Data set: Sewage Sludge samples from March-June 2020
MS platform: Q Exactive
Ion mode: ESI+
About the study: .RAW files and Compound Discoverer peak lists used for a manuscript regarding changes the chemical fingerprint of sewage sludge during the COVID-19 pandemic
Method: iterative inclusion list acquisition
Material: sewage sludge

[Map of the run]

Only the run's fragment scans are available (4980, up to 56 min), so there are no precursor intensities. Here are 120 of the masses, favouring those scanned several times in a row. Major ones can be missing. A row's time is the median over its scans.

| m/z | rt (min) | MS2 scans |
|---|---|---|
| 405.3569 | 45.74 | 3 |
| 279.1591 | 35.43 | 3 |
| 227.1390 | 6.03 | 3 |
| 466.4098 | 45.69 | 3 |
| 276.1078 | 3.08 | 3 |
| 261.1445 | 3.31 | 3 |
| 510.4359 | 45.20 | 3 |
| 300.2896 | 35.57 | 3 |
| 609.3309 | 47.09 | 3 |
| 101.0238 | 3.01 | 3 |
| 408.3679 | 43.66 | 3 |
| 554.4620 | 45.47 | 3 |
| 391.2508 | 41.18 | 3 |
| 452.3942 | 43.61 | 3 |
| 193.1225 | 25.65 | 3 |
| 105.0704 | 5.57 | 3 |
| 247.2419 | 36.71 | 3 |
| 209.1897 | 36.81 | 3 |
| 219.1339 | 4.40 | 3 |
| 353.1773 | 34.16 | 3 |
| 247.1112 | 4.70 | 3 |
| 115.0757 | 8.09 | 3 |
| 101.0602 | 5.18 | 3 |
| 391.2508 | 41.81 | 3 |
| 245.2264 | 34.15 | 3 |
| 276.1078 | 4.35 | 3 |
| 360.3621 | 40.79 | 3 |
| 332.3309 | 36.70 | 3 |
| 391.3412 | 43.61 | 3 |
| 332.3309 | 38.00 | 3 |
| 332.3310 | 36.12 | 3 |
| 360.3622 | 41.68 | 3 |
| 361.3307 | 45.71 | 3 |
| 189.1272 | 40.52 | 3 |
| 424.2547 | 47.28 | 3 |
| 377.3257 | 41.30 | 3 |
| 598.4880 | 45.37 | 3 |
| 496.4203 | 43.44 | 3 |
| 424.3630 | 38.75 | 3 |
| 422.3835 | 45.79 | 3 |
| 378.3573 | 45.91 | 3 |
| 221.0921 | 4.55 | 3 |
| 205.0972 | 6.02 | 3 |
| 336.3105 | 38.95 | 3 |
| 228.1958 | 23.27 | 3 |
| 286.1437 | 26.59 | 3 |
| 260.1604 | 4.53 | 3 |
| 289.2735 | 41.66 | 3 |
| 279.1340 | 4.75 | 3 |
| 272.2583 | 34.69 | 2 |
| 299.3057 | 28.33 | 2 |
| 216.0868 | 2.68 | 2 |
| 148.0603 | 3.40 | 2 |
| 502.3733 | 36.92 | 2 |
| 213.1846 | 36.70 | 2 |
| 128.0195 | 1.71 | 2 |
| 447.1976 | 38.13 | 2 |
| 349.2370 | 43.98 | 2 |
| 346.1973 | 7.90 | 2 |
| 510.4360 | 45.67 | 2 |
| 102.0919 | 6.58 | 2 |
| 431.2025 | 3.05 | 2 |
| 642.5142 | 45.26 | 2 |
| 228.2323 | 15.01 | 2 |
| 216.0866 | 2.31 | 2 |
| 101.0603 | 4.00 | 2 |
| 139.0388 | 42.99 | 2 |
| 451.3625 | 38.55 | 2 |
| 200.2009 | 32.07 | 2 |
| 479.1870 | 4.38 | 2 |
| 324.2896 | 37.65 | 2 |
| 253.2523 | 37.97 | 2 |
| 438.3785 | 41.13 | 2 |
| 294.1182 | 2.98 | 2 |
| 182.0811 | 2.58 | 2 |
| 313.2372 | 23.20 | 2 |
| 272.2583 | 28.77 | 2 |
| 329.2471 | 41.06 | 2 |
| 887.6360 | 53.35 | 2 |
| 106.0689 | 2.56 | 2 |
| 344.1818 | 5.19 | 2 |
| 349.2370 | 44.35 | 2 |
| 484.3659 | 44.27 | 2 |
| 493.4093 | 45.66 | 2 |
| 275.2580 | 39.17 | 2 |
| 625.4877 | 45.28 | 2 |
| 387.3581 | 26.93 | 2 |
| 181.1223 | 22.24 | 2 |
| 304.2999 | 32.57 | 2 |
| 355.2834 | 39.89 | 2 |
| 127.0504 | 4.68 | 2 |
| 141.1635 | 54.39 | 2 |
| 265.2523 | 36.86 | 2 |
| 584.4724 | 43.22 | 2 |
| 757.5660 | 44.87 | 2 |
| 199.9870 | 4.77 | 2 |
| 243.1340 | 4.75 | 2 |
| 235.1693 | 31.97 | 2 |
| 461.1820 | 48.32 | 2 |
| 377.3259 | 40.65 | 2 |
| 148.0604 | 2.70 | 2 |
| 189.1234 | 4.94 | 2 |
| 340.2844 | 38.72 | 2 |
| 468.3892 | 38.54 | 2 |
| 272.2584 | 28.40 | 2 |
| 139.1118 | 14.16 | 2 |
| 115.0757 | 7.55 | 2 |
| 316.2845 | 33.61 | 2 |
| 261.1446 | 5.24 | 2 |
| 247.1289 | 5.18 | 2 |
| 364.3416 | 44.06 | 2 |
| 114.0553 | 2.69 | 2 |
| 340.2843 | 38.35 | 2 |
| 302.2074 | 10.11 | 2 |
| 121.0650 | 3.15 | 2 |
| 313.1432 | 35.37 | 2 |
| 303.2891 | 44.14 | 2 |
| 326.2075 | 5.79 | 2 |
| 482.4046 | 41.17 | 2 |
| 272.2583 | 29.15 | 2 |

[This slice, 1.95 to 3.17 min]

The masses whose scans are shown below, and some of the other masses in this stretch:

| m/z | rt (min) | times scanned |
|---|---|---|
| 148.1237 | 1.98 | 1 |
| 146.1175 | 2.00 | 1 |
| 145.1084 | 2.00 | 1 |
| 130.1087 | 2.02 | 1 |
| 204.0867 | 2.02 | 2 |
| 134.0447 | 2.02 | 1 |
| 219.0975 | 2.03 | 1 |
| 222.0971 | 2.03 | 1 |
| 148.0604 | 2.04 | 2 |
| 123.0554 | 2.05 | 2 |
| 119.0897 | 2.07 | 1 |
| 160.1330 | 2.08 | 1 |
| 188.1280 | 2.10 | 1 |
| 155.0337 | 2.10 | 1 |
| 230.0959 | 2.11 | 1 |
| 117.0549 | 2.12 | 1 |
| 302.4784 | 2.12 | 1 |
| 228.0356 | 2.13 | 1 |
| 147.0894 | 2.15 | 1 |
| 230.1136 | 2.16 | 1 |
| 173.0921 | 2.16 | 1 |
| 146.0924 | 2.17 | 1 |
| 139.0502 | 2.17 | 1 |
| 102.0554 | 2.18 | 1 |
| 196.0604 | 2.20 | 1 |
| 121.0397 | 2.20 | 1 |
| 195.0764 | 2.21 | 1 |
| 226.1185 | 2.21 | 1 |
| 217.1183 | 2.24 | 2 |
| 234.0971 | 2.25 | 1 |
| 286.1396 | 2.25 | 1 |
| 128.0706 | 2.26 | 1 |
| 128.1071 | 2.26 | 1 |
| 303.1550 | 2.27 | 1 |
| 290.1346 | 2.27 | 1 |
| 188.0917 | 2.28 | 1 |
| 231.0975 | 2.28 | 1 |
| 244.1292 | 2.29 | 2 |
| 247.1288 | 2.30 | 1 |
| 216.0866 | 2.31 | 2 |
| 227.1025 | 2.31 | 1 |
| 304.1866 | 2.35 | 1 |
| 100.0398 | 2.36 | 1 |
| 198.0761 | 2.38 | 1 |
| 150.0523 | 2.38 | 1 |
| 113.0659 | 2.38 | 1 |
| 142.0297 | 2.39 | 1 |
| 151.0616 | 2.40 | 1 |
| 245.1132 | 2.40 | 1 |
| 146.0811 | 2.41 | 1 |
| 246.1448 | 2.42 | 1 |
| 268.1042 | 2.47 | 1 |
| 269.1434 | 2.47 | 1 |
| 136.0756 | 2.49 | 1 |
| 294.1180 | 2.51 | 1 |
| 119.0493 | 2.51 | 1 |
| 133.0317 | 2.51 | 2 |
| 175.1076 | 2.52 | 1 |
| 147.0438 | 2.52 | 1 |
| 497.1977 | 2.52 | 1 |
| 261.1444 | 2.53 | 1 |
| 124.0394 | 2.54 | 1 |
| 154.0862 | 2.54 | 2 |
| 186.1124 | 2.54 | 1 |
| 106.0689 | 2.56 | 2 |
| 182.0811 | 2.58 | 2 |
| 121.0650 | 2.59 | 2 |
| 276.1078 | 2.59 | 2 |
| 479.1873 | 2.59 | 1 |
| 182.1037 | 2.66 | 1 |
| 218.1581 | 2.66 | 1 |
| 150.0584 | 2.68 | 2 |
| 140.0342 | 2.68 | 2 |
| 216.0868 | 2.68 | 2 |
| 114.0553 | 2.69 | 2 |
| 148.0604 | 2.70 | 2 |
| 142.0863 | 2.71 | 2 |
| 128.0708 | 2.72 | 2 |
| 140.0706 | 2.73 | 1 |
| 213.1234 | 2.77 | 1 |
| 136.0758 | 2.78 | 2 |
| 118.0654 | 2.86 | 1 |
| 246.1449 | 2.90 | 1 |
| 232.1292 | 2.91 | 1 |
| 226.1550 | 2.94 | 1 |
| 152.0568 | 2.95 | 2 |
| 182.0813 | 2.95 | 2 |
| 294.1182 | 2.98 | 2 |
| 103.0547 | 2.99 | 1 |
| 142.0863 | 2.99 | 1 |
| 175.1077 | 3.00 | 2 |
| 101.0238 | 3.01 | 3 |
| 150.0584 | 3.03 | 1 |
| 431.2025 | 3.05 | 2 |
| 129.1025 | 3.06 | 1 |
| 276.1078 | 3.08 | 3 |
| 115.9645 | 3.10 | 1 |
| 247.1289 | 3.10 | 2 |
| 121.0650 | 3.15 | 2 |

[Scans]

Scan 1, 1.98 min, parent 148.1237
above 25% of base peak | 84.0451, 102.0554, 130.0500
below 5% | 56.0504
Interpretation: Unknown.

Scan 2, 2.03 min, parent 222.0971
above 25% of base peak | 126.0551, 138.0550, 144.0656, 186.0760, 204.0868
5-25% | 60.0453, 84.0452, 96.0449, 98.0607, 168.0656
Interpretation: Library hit: N-acetylglucosamine; C8H15NO6; [M+H]+; CC(O)=NC1C(O)OC(CO)C(O)C1O. Ambiguous: N-Acetyl-D-Mannosamine (CC(=O)NC(C=O)C(O)C(O)C(O)CO) fits too.
Peaks: 60.0453 C2H6NO+; 84.0452 C4H6NO+; 96.0449 C5H6NO+; 98.0607 C5H8NO+; 126.0551 C6H8NO2+; 138.0550 C7H8NO2+; 144.0656 C6H10NO3+ loss of C2H6O3; 168.0656 C8H10NO3+ loss of 3 H2O; 186.0760 C8H12NO4+ loss of 2 H2O; 204.0868 C8H14NO5+ loss of H2O

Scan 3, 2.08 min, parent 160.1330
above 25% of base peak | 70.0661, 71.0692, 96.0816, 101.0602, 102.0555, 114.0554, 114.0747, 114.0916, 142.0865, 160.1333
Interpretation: Composition C8H18NO2+; not identified further. This scan alone may not settle the call.
Peaks: 70.0661 C4H8N+ loss of C4H10O2; 96.0816 C6H10N+; 101.0602 C5H9O2+ loss of C3H9N; 102.0555 C4H8NO2+ loss of C4H10; 114.0916 C6H12NO+ loss of C2H6O; 160.1333 C8H18NO2+ precursor

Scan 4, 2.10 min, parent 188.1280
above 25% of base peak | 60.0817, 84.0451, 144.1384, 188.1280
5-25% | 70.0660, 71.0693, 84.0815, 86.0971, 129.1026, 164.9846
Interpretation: Composition C9H18NO3+; not identified further.
Peaks: 60.0817 C3H10N+; 70.0660 C4H8N+; 84.0451 C4H6NO+; 84.0815 C5H10N+; 86.0971 C5H12N+; 144.1384 C8H18NO+ loss of CO2; 188.1280 C9H18NO3+ precursor

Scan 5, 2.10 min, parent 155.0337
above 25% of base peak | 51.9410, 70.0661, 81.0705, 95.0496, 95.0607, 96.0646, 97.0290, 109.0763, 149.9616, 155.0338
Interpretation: Fragments with one fitting formula: 97.0290 C5H5O2+, 95.0496 C6H7O+.

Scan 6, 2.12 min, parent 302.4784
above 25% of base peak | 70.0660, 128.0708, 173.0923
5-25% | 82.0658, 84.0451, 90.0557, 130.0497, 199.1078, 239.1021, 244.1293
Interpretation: Fragments with one fitting formula: 90.0557 C3H8NO2+, 84.0451 C4H6NO+, 82.0658 C5H8N+.

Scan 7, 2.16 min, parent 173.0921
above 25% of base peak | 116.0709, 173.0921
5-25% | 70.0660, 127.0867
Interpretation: [M+H]+ of C7H12N2O3: Glycyl-L-proline, NCC(=O)N1CCCC1C(=O)O, or an isomer much like it.
Peaks: 70.0660 C4H8N+; 116.0709 C5H10NO2+ loss of C2H3NO; 127.0867 C6H11N2O+ loss of CH2O2; 173.0921 C7H13N2O3+ precursor

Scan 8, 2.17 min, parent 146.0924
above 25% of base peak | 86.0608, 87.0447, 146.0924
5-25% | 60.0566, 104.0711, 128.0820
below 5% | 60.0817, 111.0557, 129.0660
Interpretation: Putatively 4-guanidinobutanoic acid (C5H11N3O2, [M+H]+): N=C(N)NCCCC(=O)O Stereochemistry is not determined.
Peaks: 60.0817 C3H10N+ loss of C2H2N2O2; 86.0608 C4H8NO+ loss of CH4N2O; 87.0447 C4H7O2+ loss of CH5N3; 104.0711 C4H10NO2+ loss of CH2N2; 111.0557 C5H7N2O+ loss of H2O + NH3; 128.0820 C5H10N3O+ loss of H2O; 129.0660 C5H9N2O2+ loss of NH3; 146.0924 C5H12N3O2+ precursor

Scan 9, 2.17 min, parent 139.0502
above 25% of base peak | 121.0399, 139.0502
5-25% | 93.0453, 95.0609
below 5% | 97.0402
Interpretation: Urocanic acid, C6H6N2O2, [M+H]+, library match (level 2). SMILES O=C(O)C=Cc1c[nH]cn1.
Peaks: 93.0453 C5H5N2+ loss of CH2O2; 95.0609 C5H7N2+ loss of CO2; 97.0402 C4H5N2O+ loss of C2H2O; 121.0399 C6H5N2O+ loss of H2O; 139.0502 C6H7N2O2+ precursor

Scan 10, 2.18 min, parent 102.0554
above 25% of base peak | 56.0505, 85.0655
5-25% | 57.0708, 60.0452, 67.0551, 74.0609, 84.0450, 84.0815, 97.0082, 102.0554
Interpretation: Composition C4H8NO2+; not identified further. May be an in-source fragment.

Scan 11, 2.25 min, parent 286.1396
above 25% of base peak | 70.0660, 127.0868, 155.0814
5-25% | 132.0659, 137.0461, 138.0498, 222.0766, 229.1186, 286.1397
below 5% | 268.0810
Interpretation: Likely Glycyl-prolyl-hydroxyproline, NCC(=O)N1CCCC1C(=O)N1CC(O)CC1C(=O)O or a close isomer (C12H19N3O5, [M+H]+).
Peaks: 70.0660 C4H8N+; 127.0868 C6H11N2O+; 132.0659 C5H10NO3+; 155.0814 C7H11N2O2+; 222.0766 C11H12NO4+; 229.1186 C10H17N2O4+ loss of C2H3NO; 286.1397 C12H20N3O5+ precursor

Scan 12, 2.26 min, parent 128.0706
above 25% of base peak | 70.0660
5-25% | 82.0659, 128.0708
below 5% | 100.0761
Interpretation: Composition C6H10NO2+; not identified further.
Peaks: 70.0660 C4H8N+ loss of C2H2O2; 82.0659 C5H8N+ loss of CH2O2; 128.0708 C6H10NO2+ precursor

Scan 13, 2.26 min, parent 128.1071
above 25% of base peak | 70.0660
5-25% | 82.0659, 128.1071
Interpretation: Ion C7H14NO+, likely [M+H]+ of C7H13NO; structure open.
Peaks: 70.0660 C4H8N+ loss of C3H6O; 82.0659 C5H8N+ loss of C2H6O; 128.1071 C7H14NO+ precursor
Candidates for C7H13NO [M+H]+, with the chance of each: 1-[(2R)-Pyrrolidin-2-yl]propan-2-one, CC(=O)CC1CCCN1, p=0.29; other, p=0.71

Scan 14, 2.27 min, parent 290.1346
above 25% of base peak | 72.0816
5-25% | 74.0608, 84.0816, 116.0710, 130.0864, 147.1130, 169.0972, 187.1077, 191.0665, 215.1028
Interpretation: [M+H]+ of C11H19N3O6; a weak lead is Val-Asp-Gly, CC(C)C(N)C(=O)NC(CC(=O)O)C(=O)NCC(=O)O or something close to it.
Peaks: 72.0816 C4H10N+; 74.0608 C3H8NO+; 84.0816 C5H10N+; 116.0710 C5H10NO2+; 130.0864 C6H12NO2+; 147.1130 C6H15N2O2+; 169.0972 C8H13N2O2+; 187.1077 C8H15N2O3+; 191.0665 C6H11N2O5+ loss of C5H9NO; 215.1028 C9H15N2O4+ loss of C2H5NO2

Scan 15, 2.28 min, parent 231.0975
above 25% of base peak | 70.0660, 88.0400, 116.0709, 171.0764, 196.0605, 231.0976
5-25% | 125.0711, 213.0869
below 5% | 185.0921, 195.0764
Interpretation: Likely Aspartyl-proline, NC(CC(=O)O)C(=O)N1CCCC1C(=O)O or a close isomer (C9H14N2O5, [M+H]+).
Peaks: 70.0660 C4H8N+; 88.0400 C3H6NO2+; 116.0709 C5H10NO2+; 125.0711 C6H9N2O+; 171.0764 C7H11N2O3+ loss of C2H4O2; 185.0921 C8H13N2O3+ loss of CH2O2; 195.0764 C9H11N2O3+ loss of 2 H2O; 196.0605 C9H10NO4+ loss of H2O + NH3; 213.0869 C9H13N2O4+ loss of H2O; 231.0976 C9H15N2O5+ precursor

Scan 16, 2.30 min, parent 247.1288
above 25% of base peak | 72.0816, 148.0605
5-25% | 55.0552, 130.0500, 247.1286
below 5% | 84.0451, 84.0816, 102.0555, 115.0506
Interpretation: Likely Val-Glu, CC(C)C(N)C(=O)NC(CCC(=O)O)C(=O)O or a close isomer (C10H18N2O5, [M+H]+).
Peaks: 55.0552 C4H7+; 72.0816 C4H10N+; 84.0451 C4H6NO+; 130.0500 C5H8NO3+; 148.0605 C5H10NO4+ loss of C5H9NO; 247.1286 C10H19N2O5+ precursor

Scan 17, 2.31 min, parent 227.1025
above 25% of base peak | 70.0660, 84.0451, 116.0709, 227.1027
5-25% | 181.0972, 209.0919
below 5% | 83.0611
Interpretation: [M+H]+, C10H14N2O4, O=C1CCC(C(=O)N2CCCC2C(=O)O)N1, PyroGlu-Pro [level 2].
Peaks: 70.0660 C4H8N+ pyrrolinium (proline/pyrrolidine immonium); 84.0451 C4H6NO+; 116.0709 C5H10NO2+; 181.0972 C9H13N2O2+ loss of CH2O2; 209.0919 C10H13N2O3+ loss of H2O; 227.1027 C10H15N2O4+ precursor

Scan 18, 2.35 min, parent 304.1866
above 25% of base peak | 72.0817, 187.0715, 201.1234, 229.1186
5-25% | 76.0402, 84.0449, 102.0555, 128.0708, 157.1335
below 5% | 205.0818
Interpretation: Tentative composition C13H26N3O5+.
Peaks: 72.0817 C4H10N+; 76.0402 C2H6NO2+; 84.0449 C4H6NO+; 102.0555 C4H8NO2+; 128.0708 C6H10NO2+; 157.1335 C8H17N2O+; 187.0715 C7H11N2O4+; 201.1234 C9H17N2O3+; 205.0818 C7H13N2O5+ loss of C6H13N; 229.1186 C10H17N2O4+ loss of C3H9NO
Candidates for C13H25N3O5 [M+H]+, with the chance of each: Val-Ser-Val, CC(C)C(N)C(=O)NC(CO)C(=O)NC(C(=O)O)C(C)C, p=0.09; Val-Val-Ser, CC(C)C(N)C(=O)NC(C(=O)NC(CO)C(=O)O)C(C)C, p=0.07; CC(O)CNC(=O)C(NC(=O)C(N)CCC(=O)O)C(C)C (in silico), p=0.03; other, p=0.81

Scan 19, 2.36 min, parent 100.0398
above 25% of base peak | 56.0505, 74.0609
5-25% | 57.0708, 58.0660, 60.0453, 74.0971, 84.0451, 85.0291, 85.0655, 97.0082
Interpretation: Tentative composition C4H6NO2+.
Peaks: 56.0505 C3H6N+ loss of CO2

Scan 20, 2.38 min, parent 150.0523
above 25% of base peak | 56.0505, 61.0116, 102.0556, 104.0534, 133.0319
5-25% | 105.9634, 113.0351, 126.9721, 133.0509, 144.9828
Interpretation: Tentative composition C6H9NNaO2+. This ion alone may not settle the call. Much of the strong signal is not assigned to this ion.

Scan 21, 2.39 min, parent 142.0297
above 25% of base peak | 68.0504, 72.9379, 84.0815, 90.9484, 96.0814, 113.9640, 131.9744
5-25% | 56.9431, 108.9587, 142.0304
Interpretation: No confident match or formula.

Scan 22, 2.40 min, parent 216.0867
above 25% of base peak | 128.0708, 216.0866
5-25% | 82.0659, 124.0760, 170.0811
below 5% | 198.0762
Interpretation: Ion C9H14NO5+, likely [M+H]+ of C9H13NO5; structure open. Class: Carboxylic acids and derivatives.
Peaks: 82.0659 C5H8N+; 124.0760 C7H10NO+ loss of C2H4O4; 128.0708 C6H10NO2+ loss of C3H4O3; 170.0811 C8H12NO3+ loss of CH2O2; 216.0866 C9H14NO5+ precursor
Candidates for C9H13NO5 [M+H]+, with the chance of each: O=C(O)C(=O)CC1CCCC(C(=O)O)N1 (in silico), p=0.14; CC(=O)N1C(C(=O)O)CCCC1C(=O)O (in silico), p=0.06; 1-acetylpiperidine-2,3-dicarboxylic acid, CC(=O)N1CCCC(C(=O)O)C1C(=O)O, p=0.05; other, p=0.75

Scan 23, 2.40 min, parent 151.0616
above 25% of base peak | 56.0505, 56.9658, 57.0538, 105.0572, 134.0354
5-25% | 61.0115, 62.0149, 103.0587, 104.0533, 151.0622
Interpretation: Tentative composition C6H7N4O+. This scan alone may not settle the call.

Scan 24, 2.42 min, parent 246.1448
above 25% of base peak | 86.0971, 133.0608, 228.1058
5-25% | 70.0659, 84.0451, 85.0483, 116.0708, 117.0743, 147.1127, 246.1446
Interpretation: Ion C10H20N3O4+, likely [M+H]+ of C10H19N3O4; structure open.
Peaks: 70.0659 C4H8N+; 84.0451 C4H6NO+; 86.0971 C5H12N+; 116.0708 C5H10NO2+; 133.0608 C4H9N2O3+; 147.1127 C6H15N2O2+ loss of C4H5NO2; 246.1446 C10H20N3O4+ precursor
Candidates for C10H19N3O4 [M+H]+, with the chance of each: Ile-Asn, CCC(C)C(N)C(=O)NC(CC(N)=O)C(=O)O, p=0.21; other, p=0.79

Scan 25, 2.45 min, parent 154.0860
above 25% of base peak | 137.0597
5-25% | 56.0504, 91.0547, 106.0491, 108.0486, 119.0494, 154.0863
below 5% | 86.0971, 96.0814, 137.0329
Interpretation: Ion C8H12NO2+, likely [M+H]+ of C8H11NO2; structure open.
Peaks: 56.0504 C3H6N+ loss of C5H6O2; 91.0547 C7H7+ loss of CH5NO2; 96.0814 C6H10N+ loss of C2H2O2; 119.0494 C8H7O+ loss of H2O + NH3; 137.0597 C8H9O2+ loss of NH3; 154.0863 C8H12NO2+ precursor
Candidates for C8H11NO2 [M+H]+, with the chance of each: Dopamine, NCCc1ccc(O)c(O)c1, p=0.48; other, p=0.52

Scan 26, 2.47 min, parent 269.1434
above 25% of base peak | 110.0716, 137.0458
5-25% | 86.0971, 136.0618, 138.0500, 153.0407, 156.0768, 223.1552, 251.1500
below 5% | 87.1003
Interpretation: Tentative composition C11H18N5O3+. The selected precursor is its M+1 isotope peak.

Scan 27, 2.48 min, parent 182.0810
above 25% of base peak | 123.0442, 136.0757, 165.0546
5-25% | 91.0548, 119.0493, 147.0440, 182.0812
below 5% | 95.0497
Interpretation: [M+H]+, C9H11NO3, NC(Cc1ccc(O)cc1)C(=O)O, Tyrosine [level 2].
Peaks: 91.0548 C7H7+ loss of C2H5NO3; 95.0497 C6H7O+ loss of C3H5NO2; 119.0493 C8H7O+ loss of CH5NO2; 123.0442 C7H7O2+ loss of C2H5NO; 136.0757 C8H10NO+ loss of CH2O2; 147.0440 C9H7O2+ loss of H2O + NH3; 165.0546 C9H9O3+ loss of NH3; 182.0812 C9H12NO3+ precursor

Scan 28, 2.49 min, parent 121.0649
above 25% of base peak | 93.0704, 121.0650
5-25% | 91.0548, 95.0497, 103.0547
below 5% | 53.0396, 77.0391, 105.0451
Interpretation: Composition C8H9O+; not identified further.
Peaks: 53.0396 C4H5+ loss of C4H4O; 91.0548 C7H7+ loss of CH2O; 93.0704 C7H9+ loss of CO; 95.0497 C6H7O+ loss of C2H2; 103.0547 C8H7+ loss of H2O; 121.0650 C8H9O+ precursor

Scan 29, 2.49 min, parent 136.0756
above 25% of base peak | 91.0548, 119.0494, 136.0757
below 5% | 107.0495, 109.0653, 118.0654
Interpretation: Composition C8H10NO+; not identified further. May be an in-source fragment.
Peaks: 91.0548 C7H7+ loss of CH3NO; 118.0654 C8H8N+ loss of H2O; 119.0494 C8H7O+ loss of NH3; 136.0757 C8H10NO+ precursor

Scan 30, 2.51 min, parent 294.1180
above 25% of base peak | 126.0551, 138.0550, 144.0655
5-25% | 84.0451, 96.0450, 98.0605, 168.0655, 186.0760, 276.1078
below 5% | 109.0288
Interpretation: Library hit: N-Acetylmuramic Acid; C11H19NO8; [M+H]+; C(C)(OC1C(O)C(CO)OC(O)C1NC(C)=O)C(=O)O.
Peaks: 84.0451 C4H6NO+; 96.0450 C5H6NO+; 98.0605 C5H8NO+; 109.0288 C6H5O2+; 126.0551 C6H8NO2+; 138.0550 C7H8NO2+; 144.0655 C6H10NO3+; 168.0655 C8H10NO3+; 186.0760 C8H12NO4+

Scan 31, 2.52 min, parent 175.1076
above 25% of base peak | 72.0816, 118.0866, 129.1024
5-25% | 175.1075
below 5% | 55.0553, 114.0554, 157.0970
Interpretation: C7H14N2O3, seen as [M+H]+. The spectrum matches Gly-Val, CC(C)C(N=C(O)CN)C(=O)O (MSI level 2). Ambiguous: CC(CC(N)=O)NC(C)C(=O)O fits too.
Peaks: 55.0553 C4H7+; 72.0816 C4H10N+; 118.0866 C5H12NO2+ loss of C2H3NO; 129.1024 C6H13N2O+ loss of CH2O2; 157.0970 C7H13N2O2+ loss of H2O; 175.1075 C7H15N2O3+ precursor

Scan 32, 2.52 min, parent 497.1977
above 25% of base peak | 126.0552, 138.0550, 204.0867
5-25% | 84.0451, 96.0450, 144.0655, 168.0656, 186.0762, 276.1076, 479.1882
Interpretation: Level 2: (NAG)(NAM)-None | C19H32N2O13 | [M+H]+ | CC(=O)NC1C(OC2C(CO)OC(O)C(NC(C)=O)C2OC(C)C(=O)O)OC(CO)C(O)C1O A positional isomer or stereoisomer could give the same spectrum.
Peaks: 84.0451 C4H6NO+; 126.0552 C6H8NO2+; 138.0550 C7H8NO2+; 144.0655 C6H10NO3+; 168.0656 C8H10NO3+; 186.0762 C8H12NO4+; 204.0867 C8H14NO5+ HexNAc oxonium

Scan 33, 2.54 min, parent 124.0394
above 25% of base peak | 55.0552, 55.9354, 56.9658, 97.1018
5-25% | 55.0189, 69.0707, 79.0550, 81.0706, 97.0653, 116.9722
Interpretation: Composition C6H6NO2+; not identified further. This scan alone may not settle the call. Much of the strong signal is not assigned to this ion.

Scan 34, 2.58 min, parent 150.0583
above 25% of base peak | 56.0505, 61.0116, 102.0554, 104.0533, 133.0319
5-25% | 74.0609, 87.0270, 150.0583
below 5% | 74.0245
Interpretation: [M+H]+, C5H11NO2S, CSCCC(N)C(=O)O, Methionine [level 2] Stereochemistry is not determined.
Peaks: 56.0505 C3H6N+ loss of C2H6O2S; 61.0116 C2H5S+ loss of C3H7NO2; 74.0245 C2H4NO2+ loss of C3H8S; 74.0609 C3H8NO+ loss of C2H4OS; 87.0270 C4H7S+ loss of CH5NO2; 102.0554 C4H8NO2+ loss of CH4S; 104.0533 C4H10NS+ loss of CH2O2; 133.0319 C5H9O2S+ loss of NH3; 150.0583 C5H12NO2S+ precursor

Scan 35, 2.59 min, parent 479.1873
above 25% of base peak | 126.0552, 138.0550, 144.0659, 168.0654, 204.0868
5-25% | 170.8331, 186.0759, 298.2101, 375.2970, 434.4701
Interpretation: Appears at about the same time as scan 32, and together they fit one molecule, C19H32N2O13, as [M+H]+ there and [M+H-H2O]+ here. Likely (NAG)(NAM)-None, CC(=O)NC1C(OC2C(CO)OC(O)C(NC(C)=O)C2OC(C)C(=O)O)OC(CO)C(O)C1O or a close isomer (C19H32N2O13, [M+H-H2O]+).
Peaks: 126.0552 C6H8NO2+; 138.0550 C7H8NO2+; 144.0659 C6H10NO3+; 168.0654 C8H10NO3+; 186.0759 C8H12NO4+; 204.0868 C8H14NO5+
Candidates, with the chance of each: (NAG)(NAM)-None, CC(=O)NC1C(OC2C(CO)OC(O)C(NC(C)=O)C2OC(C)C(=O)O)OC(CO)C(O)C1O as [M+H-H2O]+, p=0.47; (NAG)(anNAM)-None, CC(=O)NC1C(OC2C3COC(O3)C(NC(C)=O)C2OC(C)C(=O)O)OC(CO)C(O)C1O as [M+H]+, p=0.07; beta-MurNAc-(1->4)-GlcpNAc, CC(=O)NC1C(O)OC(CO)C(OC2OC(CO)C(O)C(OC(C)C(=O)O)C2NC(C)=O)C1O as [M+H-H2O]+, p=0.07; CC(=O)NC1C(OC(=O)C(C)OC2C(O)C(CO)OC(O)C2NC(C)=O)OC(CO)C(O)C1O as [M+H-H2O]+, p=0.03; other, p=0.36

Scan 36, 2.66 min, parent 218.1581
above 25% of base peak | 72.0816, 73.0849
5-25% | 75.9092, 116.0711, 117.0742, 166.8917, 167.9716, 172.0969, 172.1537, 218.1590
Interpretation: Unknown.

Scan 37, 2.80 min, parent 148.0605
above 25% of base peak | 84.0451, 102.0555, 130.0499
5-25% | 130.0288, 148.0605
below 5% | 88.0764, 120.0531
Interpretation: Best structure, with high confidence: glutamic acid, NC(CCC(=O)O)C(=O)O (C5H9NO4, [M+H]+).
Peaks: 84.0451 C4H6NO+ loss of CH2O2 + H2O; 102.0555 C4H8NO2+ loss of CH2O2; 130.0499 C5H8NO3+ loss of H2O; 148.0605 C5H10NO4+ precursor
Candidates for C5H9NO4 [M+H]+, with the chance of each: glutamic acid, NC(CCC(=O)O)C(=O)O, p=0.92; other, p=0.08

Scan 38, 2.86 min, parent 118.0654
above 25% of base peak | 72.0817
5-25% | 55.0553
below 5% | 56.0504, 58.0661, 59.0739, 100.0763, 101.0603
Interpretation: Tentative composition C8H8N+. Much of the strong signal is not assigned to this ion.

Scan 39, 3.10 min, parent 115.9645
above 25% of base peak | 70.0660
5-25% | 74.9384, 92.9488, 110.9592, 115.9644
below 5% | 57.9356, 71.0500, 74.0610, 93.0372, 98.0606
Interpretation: Likely inorganic or metal-containing ion. This scan alone may not settle the call.

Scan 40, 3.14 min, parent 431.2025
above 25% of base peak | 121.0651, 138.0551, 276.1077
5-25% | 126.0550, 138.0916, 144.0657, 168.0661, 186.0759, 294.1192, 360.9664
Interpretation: Fragments with one fitting formula: 168.0661 C8H10NO3+, 144.0657 C6H10NO3+, 138.0916 C8H12NO+, 138.0551 C7H8NO2+, 126.0550 C6H8NO2+, 121.0651 C8H9O+.

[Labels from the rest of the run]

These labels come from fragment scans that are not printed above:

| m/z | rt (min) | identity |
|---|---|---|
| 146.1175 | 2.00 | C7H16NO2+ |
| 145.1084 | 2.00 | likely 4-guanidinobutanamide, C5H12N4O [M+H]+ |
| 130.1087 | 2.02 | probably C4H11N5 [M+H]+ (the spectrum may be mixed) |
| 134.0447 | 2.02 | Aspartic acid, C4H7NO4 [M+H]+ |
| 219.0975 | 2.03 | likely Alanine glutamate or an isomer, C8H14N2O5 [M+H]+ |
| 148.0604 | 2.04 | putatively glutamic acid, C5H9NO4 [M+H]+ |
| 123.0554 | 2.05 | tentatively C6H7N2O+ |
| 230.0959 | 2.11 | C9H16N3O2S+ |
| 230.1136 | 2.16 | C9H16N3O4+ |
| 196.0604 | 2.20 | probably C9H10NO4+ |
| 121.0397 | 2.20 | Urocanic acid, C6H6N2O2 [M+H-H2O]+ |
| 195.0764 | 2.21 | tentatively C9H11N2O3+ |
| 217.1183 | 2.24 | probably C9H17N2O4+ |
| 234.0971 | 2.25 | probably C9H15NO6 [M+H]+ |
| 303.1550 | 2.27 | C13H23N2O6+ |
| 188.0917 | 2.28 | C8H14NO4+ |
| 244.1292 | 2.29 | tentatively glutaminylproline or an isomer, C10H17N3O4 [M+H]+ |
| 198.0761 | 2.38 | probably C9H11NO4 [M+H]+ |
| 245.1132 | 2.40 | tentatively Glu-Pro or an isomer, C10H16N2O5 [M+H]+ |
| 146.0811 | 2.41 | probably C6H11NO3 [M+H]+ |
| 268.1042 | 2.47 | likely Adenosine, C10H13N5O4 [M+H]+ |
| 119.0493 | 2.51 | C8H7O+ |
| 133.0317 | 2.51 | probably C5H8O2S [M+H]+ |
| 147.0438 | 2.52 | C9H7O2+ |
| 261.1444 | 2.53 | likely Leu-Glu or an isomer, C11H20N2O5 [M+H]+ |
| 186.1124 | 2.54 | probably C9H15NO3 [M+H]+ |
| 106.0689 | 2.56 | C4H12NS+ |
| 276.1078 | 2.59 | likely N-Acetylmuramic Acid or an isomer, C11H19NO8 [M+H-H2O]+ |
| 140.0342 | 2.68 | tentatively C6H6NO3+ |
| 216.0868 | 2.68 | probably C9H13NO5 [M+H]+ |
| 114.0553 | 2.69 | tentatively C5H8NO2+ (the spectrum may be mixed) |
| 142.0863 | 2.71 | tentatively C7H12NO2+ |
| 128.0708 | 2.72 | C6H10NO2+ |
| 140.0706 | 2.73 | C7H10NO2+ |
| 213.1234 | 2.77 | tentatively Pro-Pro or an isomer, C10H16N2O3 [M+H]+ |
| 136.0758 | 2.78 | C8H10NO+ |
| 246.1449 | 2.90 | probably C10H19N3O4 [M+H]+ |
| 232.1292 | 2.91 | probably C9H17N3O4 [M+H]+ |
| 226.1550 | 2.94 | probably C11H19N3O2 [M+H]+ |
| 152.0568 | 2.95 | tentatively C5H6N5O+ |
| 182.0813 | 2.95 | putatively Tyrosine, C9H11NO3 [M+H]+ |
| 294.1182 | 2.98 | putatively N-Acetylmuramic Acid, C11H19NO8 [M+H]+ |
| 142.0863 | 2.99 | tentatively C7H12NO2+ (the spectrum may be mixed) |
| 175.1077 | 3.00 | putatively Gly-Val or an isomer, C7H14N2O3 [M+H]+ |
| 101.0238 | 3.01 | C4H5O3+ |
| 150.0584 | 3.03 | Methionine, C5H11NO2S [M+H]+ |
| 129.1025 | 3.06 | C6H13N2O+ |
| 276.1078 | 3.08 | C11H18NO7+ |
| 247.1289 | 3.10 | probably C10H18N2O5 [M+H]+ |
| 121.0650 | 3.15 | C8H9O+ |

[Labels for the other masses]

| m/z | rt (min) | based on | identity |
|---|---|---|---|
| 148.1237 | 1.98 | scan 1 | unknown |
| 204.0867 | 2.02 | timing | probably [M+H-H2O]+ of the molecule that gives 222.0971 (putatively N-acetylglucosamine or an isomer) |
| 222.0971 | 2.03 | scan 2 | putatively N-acetylglucosamine or an isomer, C8H15NO6 [M+H]+ |
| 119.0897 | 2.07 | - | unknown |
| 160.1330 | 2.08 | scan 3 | probably C8H18NO2+ |
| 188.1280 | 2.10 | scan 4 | C9H18NO3+ |
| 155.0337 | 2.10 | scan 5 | unknown |
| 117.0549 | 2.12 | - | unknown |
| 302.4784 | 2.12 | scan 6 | unknown |
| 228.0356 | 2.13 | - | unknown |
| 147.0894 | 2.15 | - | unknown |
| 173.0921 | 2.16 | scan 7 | Glycyl-L-proline or an isomer, C7H12N2O3 [M+H]+ |
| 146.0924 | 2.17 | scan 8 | putatively 4-guanidinobutanoic acid, C5H11N3O2 [M+H]+ |
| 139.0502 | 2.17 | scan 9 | putatively Urocanic acid, C6H6N2O2 [M+H]+ |
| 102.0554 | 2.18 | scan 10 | probably C4H8NO2+ |
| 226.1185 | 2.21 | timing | probably [M+H-H2O]+ of the molecule that gives 244.1292 (tentatively glutaminylproline or an isomer) |
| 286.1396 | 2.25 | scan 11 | likely Glycyl-prolyl-hydroxyproline or an isomer, C12H19N3O5 [M+H]+ |
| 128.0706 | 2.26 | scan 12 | C6H10NO2+ |
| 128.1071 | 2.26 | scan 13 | probably C7H13NO [M+H]+ |
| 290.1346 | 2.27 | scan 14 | tentatively Val-Asp-Gly or an isomer, C11H19N3O6 [M+H]+ |
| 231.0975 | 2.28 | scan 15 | likely Aspartyl-proline or an isomer, C9H14N2O5 [M+H]+ |
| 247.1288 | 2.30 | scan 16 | likely Val-Glu or an isomer, C10H18N2O5 [M+H]+ |
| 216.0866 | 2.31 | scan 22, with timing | probably [M+H-H2O]+ of the molecule that gives 234.0971 (C9H15NO6) |
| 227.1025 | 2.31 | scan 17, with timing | putatively PyroGlu-Pro, C10H14N2O4 [M+H]+, though it may just be [M+H-NH3]+ of the molecule that gives 244.1292 (tentatively glutaminylproline or an isomer) |
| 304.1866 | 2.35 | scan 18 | tentatively C13H26N3O5+ |
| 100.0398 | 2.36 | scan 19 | tentatively C4H6NO2+ |
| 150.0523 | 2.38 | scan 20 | tentatively C6H9NNaO2+ (the spectrum may be mixed) |
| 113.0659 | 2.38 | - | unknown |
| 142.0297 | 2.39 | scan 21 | unknown |
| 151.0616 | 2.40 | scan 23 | tentatively C6H7N4O+ |
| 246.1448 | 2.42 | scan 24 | probably C10H19N3O4 [M+H]+ |
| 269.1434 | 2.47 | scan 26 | perhaps an isotope peak of C11H18N5O3+ |
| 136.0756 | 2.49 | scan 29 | C8H10NO+ |
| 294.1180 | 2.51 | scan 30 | putatively N-Acetylmuramic Acid, C11H19NO8 [M+H]+ |
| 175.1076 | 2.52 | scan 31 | putatively Gly-Val or an isomer, C7H14N2O3 [M+H]+ |
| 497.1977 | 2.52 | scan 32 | putatively (NAG)(NAM)-None, C19H32N2O13 [M+H]+ |
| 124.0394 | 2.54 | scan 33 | probably C6H6NO2+ (the spectrum may be mixed) |
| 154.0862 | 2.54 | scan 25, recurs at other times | probably C8H11NO2 [M+H]+ (perhaps background, or a peak's tail) |
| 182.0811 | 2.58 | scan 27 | putatively Tyrosine, C9H11NO3 [M+H]+ |
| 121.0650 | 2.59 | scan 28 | C8H9O+ |
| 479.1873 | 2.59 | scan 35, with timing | probably [M+H-H2O]+ of the molecule that gives 497.1977 (putatively (NAG)(NAM)-None) |
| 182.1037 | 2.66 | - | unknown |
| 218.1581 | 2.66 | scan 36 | unknown |
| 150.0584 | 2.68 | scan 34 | putatively Methionine, C5H11NO2S [M+H]+ |
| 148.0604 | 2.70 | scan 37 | glutamic acid, C5H9NO4 [M+H]+ |
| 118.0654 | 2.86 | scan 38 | tentatively C8H8N+ (the spectrum may be mixed) |
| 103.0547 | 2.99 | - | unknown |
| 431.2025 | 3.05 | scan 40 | unknown |
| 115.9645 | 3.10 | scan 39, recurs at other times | probably an inorganic or metal-containing ion (perhaps background, or a peak's tail) |

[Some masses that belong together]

- At 2.03 min, 2 masses probably come from one molecule, putatively N-acetylglucosamine or an isomer (C8H15NO6): 222.0971 [M+H]+ and 204.0867 [M+H-H2O]+.
- At 2.25 min, 2 masses probably come from one molecule, C9H15NO6: 234.0971 [M+H]+ and 216.0866 [M+H-H2O]+.
- At 2.29 min, 2 masses probably come from one molecule, tentatively glutaminylproline or an isomer (C10H17N3O4): 244.1292 [M+H]+ and 226.1185 [M+H-H2O]+.
- At 2.52 min, 2 masses probably come from one molecule, putatively (NAG)(NAM)-None (C19H32N2O13): 497.1977 [M+H]+ and 479.1873 [M+H-H2O]+.